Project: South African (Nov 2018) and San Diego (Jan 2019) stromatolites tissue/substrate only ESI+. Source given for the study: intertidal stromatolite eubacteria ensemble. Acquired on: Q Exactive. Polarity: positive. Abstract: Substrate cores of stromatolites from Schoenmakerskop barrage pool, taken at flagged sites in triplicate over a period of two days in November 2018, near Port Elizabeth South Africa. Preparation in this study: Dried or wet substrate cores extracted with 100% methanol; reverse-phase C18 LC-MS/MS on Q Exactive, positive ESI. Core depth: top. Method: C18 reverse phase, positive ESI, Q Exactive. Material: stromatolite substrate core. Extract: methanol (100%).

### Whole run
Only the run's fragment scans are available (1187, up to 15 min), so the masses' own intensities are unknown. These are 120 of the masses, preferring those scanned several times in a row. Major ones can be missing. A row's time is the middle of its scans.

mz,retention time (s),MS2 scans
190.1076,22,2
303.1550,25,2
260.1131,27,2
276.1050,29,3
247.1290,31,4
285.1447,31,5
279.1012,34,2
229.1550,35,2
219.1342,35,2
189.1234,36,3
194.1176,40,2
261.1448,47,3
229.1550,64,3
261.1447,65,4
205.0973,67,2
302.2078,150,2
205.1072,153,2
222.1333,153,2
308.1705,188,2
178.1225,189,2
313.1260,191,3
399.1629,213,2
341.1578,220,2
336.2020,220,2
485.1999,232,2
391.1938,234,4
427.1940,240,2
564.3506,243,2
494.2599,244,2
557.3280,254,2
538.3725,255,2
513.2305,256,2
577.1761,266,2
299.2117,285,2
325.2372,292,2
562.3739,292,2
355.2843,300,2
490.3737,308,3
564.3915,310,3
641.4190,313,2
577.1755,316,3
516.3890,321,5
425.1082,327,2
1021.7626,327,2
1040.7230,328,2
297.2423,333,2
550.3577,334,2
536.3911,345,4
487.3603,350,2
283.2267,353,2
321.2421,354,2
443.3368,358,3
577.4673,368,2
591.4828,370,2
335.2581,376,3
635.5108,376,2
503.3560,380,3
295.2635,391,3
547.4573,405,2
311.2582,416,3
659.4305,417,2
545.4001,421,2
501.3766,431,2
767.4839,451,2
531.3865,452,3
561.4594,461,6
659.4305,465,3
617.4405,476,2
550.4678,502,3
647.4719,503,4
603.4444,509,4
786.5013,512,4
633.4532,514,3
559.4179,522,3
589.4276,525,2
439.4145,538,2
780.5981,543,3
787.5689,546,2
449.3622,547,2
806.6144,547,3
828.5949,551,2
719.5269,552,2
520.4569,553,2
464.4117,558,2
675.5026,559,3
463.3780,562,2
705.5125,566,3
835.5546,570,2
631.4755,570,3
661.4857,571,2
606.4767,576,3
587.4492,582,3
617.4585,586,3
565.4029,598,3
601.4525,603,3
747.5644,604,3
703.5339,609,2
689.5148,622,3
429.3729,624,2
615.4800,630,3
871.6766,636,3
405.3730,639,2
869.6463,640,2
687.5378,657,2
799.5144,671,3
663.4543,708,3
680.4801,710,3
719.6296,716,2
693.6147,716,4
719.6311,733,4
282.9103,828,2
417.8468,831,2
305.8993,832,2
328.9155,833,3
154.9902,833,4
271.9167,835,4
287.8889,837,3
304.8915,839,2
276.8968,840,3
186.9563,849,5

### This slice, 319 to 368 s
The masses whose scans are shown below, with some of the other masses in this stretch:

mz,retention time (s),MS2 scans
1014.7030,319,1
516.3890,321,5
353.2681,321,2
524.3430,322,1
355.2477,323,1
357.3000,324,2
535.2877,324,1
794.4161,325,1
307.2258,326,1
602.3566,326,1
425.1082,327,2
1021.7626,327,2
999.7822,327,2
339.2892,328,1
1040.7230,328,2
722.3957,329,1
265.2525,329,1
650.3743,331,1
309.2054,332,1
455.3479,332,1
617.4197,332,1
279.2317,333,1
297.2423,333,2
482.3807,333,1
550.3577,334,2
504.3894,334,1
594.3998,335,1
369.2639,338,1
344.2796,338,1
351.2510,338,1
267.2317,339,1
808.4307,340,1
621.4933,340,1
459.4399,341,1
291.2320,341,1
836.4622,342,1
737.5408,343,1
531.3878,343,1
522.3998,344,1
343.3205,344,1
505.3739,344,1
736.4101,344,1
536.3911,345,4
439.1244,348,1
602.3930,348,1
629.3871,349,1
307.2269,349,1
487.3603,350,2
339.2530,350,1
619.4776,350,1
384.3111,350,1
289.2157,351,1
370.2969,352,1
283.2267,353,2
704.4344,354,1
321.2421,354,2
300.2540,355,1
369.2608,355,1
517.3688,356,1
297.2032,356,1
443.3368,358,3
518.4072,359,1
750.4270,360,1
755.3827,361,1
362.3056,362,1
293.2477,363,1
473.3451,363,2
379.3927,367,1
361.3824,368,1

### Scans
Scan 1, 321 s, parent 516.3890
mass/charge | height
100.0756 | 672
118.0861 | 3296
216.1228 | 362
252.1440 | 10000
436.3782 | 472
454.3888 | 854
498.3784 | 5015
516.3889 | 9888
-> Losses from the precursor: H2O to 498.3784. [M+H]+ of C28H53NO7; a weak lead is LDGCC 18:1, CCCCCCCCC=CCCCCCCCC(=O)OCC(O)COC(OCC[N+](C)(C)C)C(=O)[O-] or something close to it. Estimated probability 0.70.
Candidates for C28H53NO7 [M+H]+, with the chance of each:
  LDGCC 18:1, CCCCCCCCC=CCCCCCCCC(=O)OCC(O)COC(OCC[N+](C)(C)C)C(=O)[O-] (0.28)
  something else (0.72)

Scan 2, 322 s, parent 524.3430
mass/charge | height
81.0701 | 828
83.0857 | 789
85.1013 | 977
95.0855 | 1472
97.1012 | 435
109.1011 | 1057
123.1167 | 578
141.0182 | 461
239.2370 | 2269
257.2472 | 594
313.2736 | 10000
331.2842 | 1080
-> Likely formula C25H46O10 ([M+NH4]+, ion C25H50NO10+). Estimated probability 0.98.
Candidates for C25H46O10 [M+NH4]+, with the chance of each:
  CCCCCCCCCCCCCCCC(=O)OCC(O)COC1OC(C(=O)O)C(O)C(O)C1O (in silico) (0.15)
  CCCCCCCCCCCCCCCC(=O)OCC(CO)OC1OC(C(=O)O)C(O)C(O)C1O (in silico) (0.05)
  something else (0.80)

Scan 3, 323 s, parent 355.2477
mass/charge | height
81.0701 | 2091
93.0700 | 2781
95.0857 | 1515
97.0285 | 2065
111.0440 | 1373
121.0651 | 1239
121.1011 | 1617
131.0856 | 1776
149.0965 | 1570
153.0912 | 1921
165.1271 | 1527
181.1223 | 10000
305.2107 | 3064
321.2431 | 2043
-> Likely formula C20H34O5 ([M+H]+, ion C20H35O5+). Estimated probability 0.80.

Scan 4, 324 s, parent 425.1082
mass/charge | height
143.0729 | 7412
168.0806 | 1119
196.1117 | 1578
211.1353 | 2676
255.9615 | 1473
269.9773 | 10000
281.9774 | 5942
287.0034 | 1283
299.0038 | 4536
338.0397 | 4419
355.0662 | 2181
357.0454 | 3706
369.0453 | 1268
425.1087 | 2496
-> Losses from the precursor: C4H8 to 369.0453, C5H8 to 357.0454. Candidate ion formulas, none certain: C16H23N2NaO8P+, score 0.53; C23H22ClN2O2S+, score 0.20. Top candidate: [M+Na]+ of C16H23N2O8P. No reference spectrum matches.

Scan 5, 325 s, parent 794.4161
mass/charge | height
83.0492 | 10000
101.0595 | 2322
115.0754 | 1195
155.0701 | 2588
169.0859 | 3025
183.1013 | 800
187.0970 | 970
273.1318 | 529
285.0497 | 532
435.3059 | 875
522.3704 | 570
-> By mass alone: 155.0701 C8H11O3+, 115.0754 C6H11O2+, 101.0595 C5H9O2+, 83.0492 C5H7O+. No formula scored well. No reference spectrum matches.

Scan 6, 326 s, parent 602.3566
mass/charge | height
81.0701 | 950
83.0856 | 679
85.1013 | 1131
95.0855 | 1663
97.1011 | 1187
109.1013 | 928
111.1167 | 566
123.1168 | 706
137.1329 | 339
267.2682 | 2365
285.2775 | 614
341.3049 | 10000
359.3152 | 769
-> Tentatively the lipid SQMG 18:0 (C27H52O11S, [M+NH4]+). Estimated probability 0.61.

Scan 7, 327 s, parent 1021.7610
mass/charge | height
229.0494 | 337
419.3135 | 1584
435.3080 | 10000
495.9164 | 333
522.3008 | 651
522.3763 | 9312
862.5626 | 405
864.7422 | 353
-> Ion formula probably C56H106N2NaO12+. Estimated probability 0.66.

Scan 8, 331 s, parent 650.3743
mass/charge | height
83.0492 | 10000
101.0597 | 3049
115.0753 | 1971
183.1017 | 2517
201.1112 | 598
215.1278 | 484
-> Likely formula C31H52O13 ([M+NH4]+, ion C31H56NO13+). Estimated probability 0.84. Class: Carboxylic acids and derivatives.
Candidates for C31H52O13 [M+NH4]+, with the chance of each:
  COC(=O)C(OC(=O)C(OC(=O)C(OC(=O)C(OC(=O)C(OC(=O)C(O)C(C)C)C(C)C)C(C)C)C(C)C)C(C)C)C(C)C (0.10)
  something else (0.90)

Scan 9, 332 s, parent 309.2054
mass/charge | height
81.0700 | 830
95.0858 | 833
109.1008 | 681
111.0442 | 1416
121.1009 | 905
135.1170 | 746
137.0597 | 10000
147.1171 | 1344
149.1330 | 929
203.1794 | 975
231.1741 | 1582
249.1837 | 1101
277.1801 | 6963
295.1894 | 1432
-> Losses from the precursor: CH4O to 277.1801, C2H4O2 to 249.1837. Fragment formulas: 277.1801 C17H25O3+, 137.0597 C8H9O2+. Likely formula C18H28O4 ([M+H]+, ion C18H29O4+). Estimated probability 0.78.

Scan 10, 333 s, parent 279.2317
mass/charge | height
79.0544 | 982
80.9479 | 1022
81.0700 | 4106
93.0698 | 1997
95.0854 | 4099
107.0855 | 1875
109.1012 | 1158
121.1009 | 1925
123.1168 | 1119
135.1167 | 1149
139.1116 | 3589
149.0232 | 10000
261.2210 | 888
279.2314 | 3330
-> Composition C18H31O2+; not identified further. Possibly formed in the source. Estimated probability 1.00.

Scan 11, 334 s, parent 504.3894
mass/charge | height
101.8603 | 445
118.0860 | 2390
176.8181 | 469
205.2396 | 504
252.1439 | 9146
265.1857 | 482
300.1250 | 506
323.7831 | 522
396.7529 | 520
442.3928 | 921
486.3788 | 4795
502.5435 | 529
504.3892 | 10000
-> Losses from the precursor: H2O to 486.3788. By mass alone: 118.0860 C5H12NO2+. Candidate ion formulas, none certain: C27H54NO7+, score 0.91. Top candidate: [M+H]+ of C27H53NO7. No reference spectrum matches.

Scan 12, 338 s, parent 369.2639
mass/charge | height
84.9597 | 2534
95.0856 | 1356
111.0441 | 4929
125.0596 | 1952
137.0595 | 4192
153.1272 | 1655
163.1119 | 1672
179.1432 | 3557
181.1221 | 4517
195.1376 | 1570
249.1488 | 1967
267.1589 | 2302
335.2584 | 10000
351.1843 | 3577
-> Ion formula probably C21H37O5+. Estimated probability 0.89.

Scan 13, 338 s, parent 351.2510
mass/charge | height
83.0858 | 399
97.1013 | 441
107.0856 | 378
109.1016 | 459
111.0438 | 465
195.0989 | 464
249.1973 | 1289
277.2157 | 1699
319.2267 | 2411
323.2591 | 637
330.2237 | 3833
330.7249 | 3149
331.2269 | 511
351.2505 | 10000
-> Ion formula probably C19H36NaO4+. Another ion of the same compound would help confirm this.

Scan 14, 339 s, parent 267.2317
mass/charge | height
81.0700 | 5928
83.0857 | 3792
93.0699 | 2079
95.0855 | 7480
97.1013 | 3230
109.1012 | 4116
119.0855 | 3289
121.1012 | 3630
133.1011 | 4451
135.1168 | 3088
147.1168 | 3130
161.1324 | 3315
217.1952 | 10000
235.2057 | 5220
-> Losses from the precursor: CH4O to 235.2057. Composition C17H31O2+; not identified further. Estimated probability 1.00.

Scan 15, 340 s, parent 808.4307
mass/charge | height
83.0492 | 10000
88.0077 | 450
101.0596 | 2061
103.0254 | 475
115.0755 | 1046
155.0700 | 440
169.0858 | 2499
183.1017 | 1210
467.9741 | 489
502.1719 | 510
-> Likely formula C38H62O17 ([M+NH4]+, ion C38H66NO17+). Estimated probability 0.72.

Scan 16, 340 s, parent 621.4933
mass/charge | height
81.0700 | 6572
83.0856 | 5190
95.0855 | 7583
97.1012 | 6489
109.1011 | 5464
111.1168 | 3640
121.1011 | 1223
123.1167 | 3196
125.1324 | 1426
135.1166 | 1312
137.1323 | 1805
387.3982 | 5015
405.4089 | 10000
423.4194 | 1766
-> Composition C34H69O9+; not identified further. Estimated probability 0.99. Class: Fatty Acyls.

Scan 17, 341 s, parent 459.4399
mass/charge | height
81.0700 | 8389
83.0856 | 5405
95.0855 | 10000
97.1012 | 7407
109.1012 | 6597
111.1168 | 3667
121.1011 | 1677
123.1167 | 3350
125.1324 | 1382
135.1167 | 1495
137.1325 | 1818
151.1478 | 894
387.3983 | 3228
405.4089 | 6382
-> Losses from the precursor: 3 H2O to 405.4089. [M+H]+ of C28H58O4; a weak lead is octacosane-1,3,25,27-tetrol, CC(O)CC(O)CCCCCCCCCCCCCCCCCCCCCC(O)CCO or something close to it. Estimated probability 0.51. Class: Fatty Acyls.
Candidates for C28H58O4 [M+H]+, with the chance of each:
  octacosane-1,3,25,27-tetrol, CC(O)CC(O)CCCCCCCCCCCCCCCCCCCCCC(O)CCO (0.26)
  OCCCC(O)CCCCCCCCCCCCCCCCCCCCCC(O)CCO (in silico) (0.03)
  something else (0.71)

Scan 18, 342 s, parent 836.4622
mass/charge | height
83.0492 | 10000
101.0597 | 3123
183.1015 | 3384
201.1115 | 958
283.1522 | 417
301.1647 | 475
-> By mass alone: 101.0597 C5H9O2+, 83.0492 C5H7O+. No formula scored well. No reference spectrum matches.

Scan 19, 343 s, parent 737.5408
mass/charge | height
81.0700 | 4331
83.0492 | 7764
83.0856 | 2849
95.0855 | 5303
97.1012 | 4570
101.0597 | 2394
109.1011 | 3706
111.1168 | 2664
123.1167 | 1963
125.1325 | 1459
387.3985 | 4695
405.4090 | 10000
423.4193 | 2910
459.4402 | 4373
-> By mass alone: 109.1011 C8H13+, 97.1012 C7H13+, 95.0855 C7H11+, 83.0492 C5H7O+, 81.0700 C6H9+. Candidate ion formulas, none certain: C39H77O12+, score 0.76. Top candidate: [M+H]+ of C39H76O12. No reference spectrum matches.

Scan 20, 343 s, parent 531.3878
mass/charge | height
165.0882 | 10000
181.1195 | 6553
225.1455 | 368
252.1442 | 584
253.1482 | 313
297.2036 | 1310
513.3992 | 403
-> Ion formula probably C27H56NaO8+. Another ion of the same compound would help confirm this. Estimated probability 0.73.

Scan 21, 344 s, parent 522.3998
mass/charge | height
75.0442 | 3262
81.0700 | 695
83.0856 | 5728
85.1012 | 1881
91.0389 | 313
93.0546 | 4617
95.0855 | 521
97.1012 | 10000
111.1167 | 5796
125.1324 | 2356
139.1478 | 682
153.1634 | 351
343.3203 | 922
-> Tentatively the lipid MGMG O-18:1 (C27H52O8, [M+NH4]+). Estimated probability 0.73.

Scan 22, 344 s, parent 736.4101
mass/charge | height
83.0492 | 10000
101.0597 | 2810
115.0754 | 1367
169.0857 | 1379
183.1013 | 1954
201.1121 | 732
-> Fragment formulas: 201.1121 C10H17O4+, 183.1013 C10H15O3+, 169.0857 C9H13O3+, 115.0754 C6H11O2+, 101.0597 C5H9O2+, 83.0492 C5H7O+. Ion formula probably C35H62NO15+. Estimated probability 0.66.

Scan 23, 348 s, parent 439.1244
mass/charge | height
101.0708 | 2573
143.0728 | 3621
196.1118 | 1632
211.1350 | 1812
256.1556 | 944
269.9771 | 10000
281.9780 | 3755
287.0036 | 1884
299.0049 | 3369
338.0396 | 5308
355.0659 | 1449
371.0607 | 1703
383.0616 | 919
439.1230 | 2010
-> Losses from the precursor: C5H8 to 371.0607. By mass alone: 101.0708 C4H9N2O+. No formula scored well. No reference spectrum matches.

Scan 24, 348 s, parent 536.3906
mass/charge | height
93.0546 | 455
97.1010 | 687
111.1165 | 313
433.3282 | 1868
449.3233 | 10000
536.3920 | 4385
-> Ion formula probably C29H55NNaO6+. A better scan would help confirm this. Estimated probability 0.74.

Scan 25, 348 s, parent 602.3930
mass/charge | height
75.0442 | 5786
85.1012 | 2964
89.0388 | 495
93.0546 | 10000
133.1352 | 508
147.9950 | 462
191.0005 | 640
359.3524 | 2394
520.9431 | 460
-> By mass alone: 93.0546 C3H9O3+, 85.1012 C6H13+, 75.0442 C3H7O2+. No formula scored well. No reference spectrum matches.

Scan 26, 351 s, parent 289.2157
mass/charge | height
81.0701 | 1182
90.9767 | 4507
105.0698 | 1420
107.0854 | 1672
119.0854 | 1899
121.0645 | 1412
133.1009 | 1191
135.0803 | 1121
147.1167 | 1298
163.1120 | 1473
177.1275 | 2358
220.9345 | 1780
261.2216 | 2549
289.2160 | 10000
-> Losses from the precursor: CO to 261.2216. Composition C19H29O2+; not identified further. Estimated probability 1.00.

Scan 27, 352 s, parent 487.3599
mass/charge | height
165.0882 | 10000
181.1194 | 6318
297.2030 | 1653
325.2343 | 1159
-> Likely formula C25H52O7 ([M+Na]+, ion C25H52NaO7+). Another ion of the same compound would help confirm this. Estimated probability 0.80.

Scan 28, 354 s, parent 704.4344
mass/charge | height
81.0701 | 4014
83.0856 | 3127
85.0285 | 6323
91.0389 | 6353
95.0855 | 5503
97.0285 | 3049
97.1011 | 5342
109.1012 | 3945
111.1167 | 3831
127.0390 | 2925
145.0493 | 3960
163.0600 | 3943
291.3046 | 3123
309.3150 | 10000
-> By mass alone: 97.1011 C7H13+, 95.0855 C7H11+, 91.0389 C3H7O3+, 85.0285 C4H5O2+, 81.0701 C6H9+. Candidate ion formulas, none certain: C32H67NO13P+, score 0.17; C37H63NNaO10+, score 0.08. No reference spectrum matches.

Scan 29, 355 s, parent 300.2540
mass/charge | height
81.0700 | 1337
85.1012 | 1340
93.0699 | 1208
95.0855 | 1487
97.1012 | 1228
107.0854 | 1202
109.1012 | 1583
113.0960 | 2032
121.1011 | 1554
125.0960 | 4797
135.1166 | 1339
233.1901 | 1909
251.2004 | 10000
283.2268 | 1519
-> Losses from the precursor: NH3 to 283.2268. Tentatively the lipid FA 16:2;O methyl ester (C17H30O3, [M+NH4]+). Estimated probability 0.68.

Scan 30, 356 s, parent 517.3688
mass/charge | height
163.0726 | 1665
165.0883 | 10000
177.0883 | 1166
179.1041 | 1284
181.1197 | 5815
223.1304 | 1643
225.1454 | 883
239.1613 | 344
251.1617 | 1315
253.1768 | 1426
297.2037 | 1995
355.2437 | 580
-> Candidate ion formulas, none certain: C26H54NaO8+, score 0.09. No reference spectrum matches.

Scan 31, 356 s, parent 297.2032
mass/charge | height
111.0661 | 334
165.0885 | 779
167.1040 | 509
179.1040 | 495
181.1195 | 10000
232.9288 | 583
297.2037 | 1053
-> No formula scored well. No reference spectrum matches.

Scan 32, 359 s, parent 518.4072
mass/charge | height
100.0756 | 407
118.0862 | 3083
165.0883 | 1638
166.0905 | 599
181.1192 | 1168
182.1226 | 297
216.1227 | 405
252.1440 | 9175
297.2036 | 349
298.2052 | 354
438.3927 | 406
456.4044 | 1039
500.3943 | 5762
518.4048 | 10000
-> By mass alone: 118.0862 C5H12NO2+. Candidate ion formulas, none certain: C28H56NO7+, score 0.75. Top candidate: [M+H]+ of C28H55NO7. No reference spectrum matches.

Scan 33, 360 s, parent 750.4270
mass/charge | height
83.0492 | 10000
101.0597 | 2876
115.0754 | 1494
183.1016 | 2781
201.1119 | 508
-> Likely formula C36H60O15 ([M+NH4]+, ion C36H64NO15+). Estimated probability 0.78. Class: Carboxylic acids and derivatives. Another ion of the same compound would help confirm this.

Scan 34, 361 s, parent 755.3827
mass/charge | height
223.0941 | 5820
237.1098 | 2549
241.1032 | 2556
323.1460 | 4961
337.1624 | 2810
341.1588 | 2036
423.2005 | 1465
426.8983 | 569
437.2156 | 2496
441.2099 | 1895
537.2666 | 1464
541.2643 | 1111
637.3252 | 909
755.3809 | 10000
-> Elutes with scan 33, and together they fit one molecule, C36H60O15, as [M+NH4]+ there and [M+Na]+ here. That would make the ion C36H60NaO15+.
Candidates for C36H60O15 [M+Na]+, with the chance of each:
  COC(=O)C(OC(=O)C(OC(=O)C(OC(=O)C(OC(=O)C(OC(=O)C(OC(=O)C(O)C(C)C)C(C)C)C(C)C)C(C)C)C(C)C)C(C)C)C(C)C (in silico) (0.14)
  something else (0.86)

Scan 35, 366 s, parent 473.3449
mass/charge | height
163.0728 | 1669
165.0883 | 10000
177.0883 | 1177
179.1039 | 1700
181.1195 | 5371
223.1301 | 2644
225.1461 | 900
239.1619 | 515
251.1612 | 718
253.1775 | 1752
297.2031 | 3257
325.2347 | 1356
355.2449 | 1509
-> Candidate ion formulas, none certain: C24H50NaO7+, score 0.57. Top candidate: [M+Na]+ of C24H50O7. Under C24H50NaO7+: assigned ions: 297.2031 C15H30NaO4+, 181.1195 C9H18NaO2+. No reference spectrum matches.

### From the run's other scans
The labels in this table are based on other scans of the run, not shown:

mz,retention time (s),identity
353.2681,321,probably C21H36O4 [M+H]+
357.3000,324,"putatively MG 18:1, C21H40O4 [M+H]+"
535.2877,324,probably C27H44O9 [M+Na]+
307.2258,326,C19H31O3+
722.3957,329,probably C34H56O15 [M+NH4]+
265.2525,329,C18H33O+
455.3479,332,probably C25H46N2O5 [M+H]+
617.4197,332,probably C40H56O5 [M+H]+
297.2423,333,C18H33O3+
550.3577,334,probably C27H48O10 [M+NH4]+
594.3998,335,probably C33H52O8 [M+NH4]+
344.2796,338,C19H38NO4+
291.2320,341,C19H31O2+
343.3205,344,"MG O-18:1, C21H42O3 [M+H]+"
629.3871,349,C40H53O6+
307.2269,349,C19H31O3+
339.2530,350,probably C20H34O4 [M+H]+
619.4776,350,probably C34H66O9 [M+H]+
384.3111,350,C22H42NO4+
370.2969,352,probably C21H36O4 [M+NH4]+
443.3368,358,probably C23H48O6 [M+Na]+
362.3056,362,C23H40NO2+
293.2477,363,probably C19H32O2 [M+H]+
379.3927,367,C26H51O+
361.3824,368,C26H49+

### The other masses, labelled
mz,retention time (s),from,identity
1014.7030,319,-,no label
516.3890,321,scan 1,"tentatively LDGCC 18:1 or an isomer, C28H53NO7 [M+H]+"
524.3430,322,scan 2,probably C25H46O10 [M+NH4]+
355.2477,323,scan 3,probably C20H34O5 [M+H]+
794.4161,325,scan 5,no label
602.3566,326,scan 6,"tentatively SQMG 18:0, C27H52O11S [M+NH4]+"
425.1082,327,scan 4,no label
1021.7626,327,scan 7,tentatively C56H106N2NaO12+
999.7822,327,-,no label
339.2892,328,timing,probably [M+H-H2O]+ of the molecule that gives 357.3000 (putatively MG 18:1)
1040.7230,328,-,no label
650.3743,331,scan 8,probably C31H52O13 [M+NH4]+
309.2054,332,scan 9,probably C18H28O4 [M+H]+
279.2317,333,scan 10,C18H31O2+
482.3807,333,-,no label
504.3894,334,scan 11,no label
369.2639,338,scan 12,tentatively C21H37O5+
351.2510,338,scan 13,tentatively C19H36NaO4+
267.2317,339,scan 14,C17H31O2+
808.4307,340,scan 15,probably C38H62O17 [M+NH4]+
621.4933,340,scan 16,C34H69O9+
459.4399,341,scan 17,"tentatively octacosane-1,3,25,27-tetrol or an isomer, C28H58O4 [M+H]+"
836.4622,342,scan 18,no label
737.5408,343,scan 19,no label
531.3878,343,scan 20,tentatively C27H56NaO8+
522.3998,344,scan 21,"tentatively MGMG O-18:1, C27H52O8 [M+NH4]+"
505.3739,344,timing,probably [M+H]+ of the molecule that gives 522.3998 (tentatively MGMG O-18:1)
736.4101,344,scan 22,tentatively C35H62NO15+
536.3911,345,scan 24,tentatively C29H55NNaO6+
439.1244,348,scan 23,no label
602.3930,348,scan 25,no label
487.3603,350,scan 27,probably C25H52O7 [M+Na]+
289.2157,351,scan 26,C19H29O2+
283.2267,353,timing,probably [M+H]+ of the molecule that gives 300.2540 (tentatively FA 16:2;O methyl ester)
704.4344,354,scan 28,no label
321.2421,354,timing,probably [M+H-H2O]+ of the molecule that gives 339.2530 (C20H34O4)
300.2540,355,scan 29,"tentatively FA 16:2;O methyl ester, C17H30O3 [M+NH4]+"
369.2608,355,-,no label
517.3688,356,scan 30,no label
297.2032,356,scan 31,no label
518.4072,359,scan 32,no label
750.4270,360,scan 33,probably C36H60O15 [M+NH4]+
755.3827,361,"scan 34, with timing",probably [M+Na]+ of the molecule that gives 750.4270 (C36H60O15)
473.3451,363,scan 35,no label

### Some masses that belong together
- At 324 s, 2 masses probably come from one molecule, putatively MG 18:1 (C21H40O4): 357.3000 [M+H]+ and 339.2892 [M+H-H2O]+.
- At 344 s, 2 masses probably come from one molecule, tentatively MGMG O-18:1 (C27H52O8): 522.3998 [M+NH4]+ and 505.3739 [M+H]+.
- At 350 s, 2 masses probably come from one molecule, C20H34O4: 339.2530 [M+H]+ and 321.2421 [M+H-H2O]+.
- At 355 s, 2 masses probably come from one molecule, tentatively FA 16:2;O methyl ester (C17H30O3): 300.2540 [M+NH4]+ and 283.2267 [M+H]+.
- At 360 s, 2 masses probably come from one molecule, C36H60O15: 750.4270 [M+NH4]+ and 755.3827 [M+Na]+.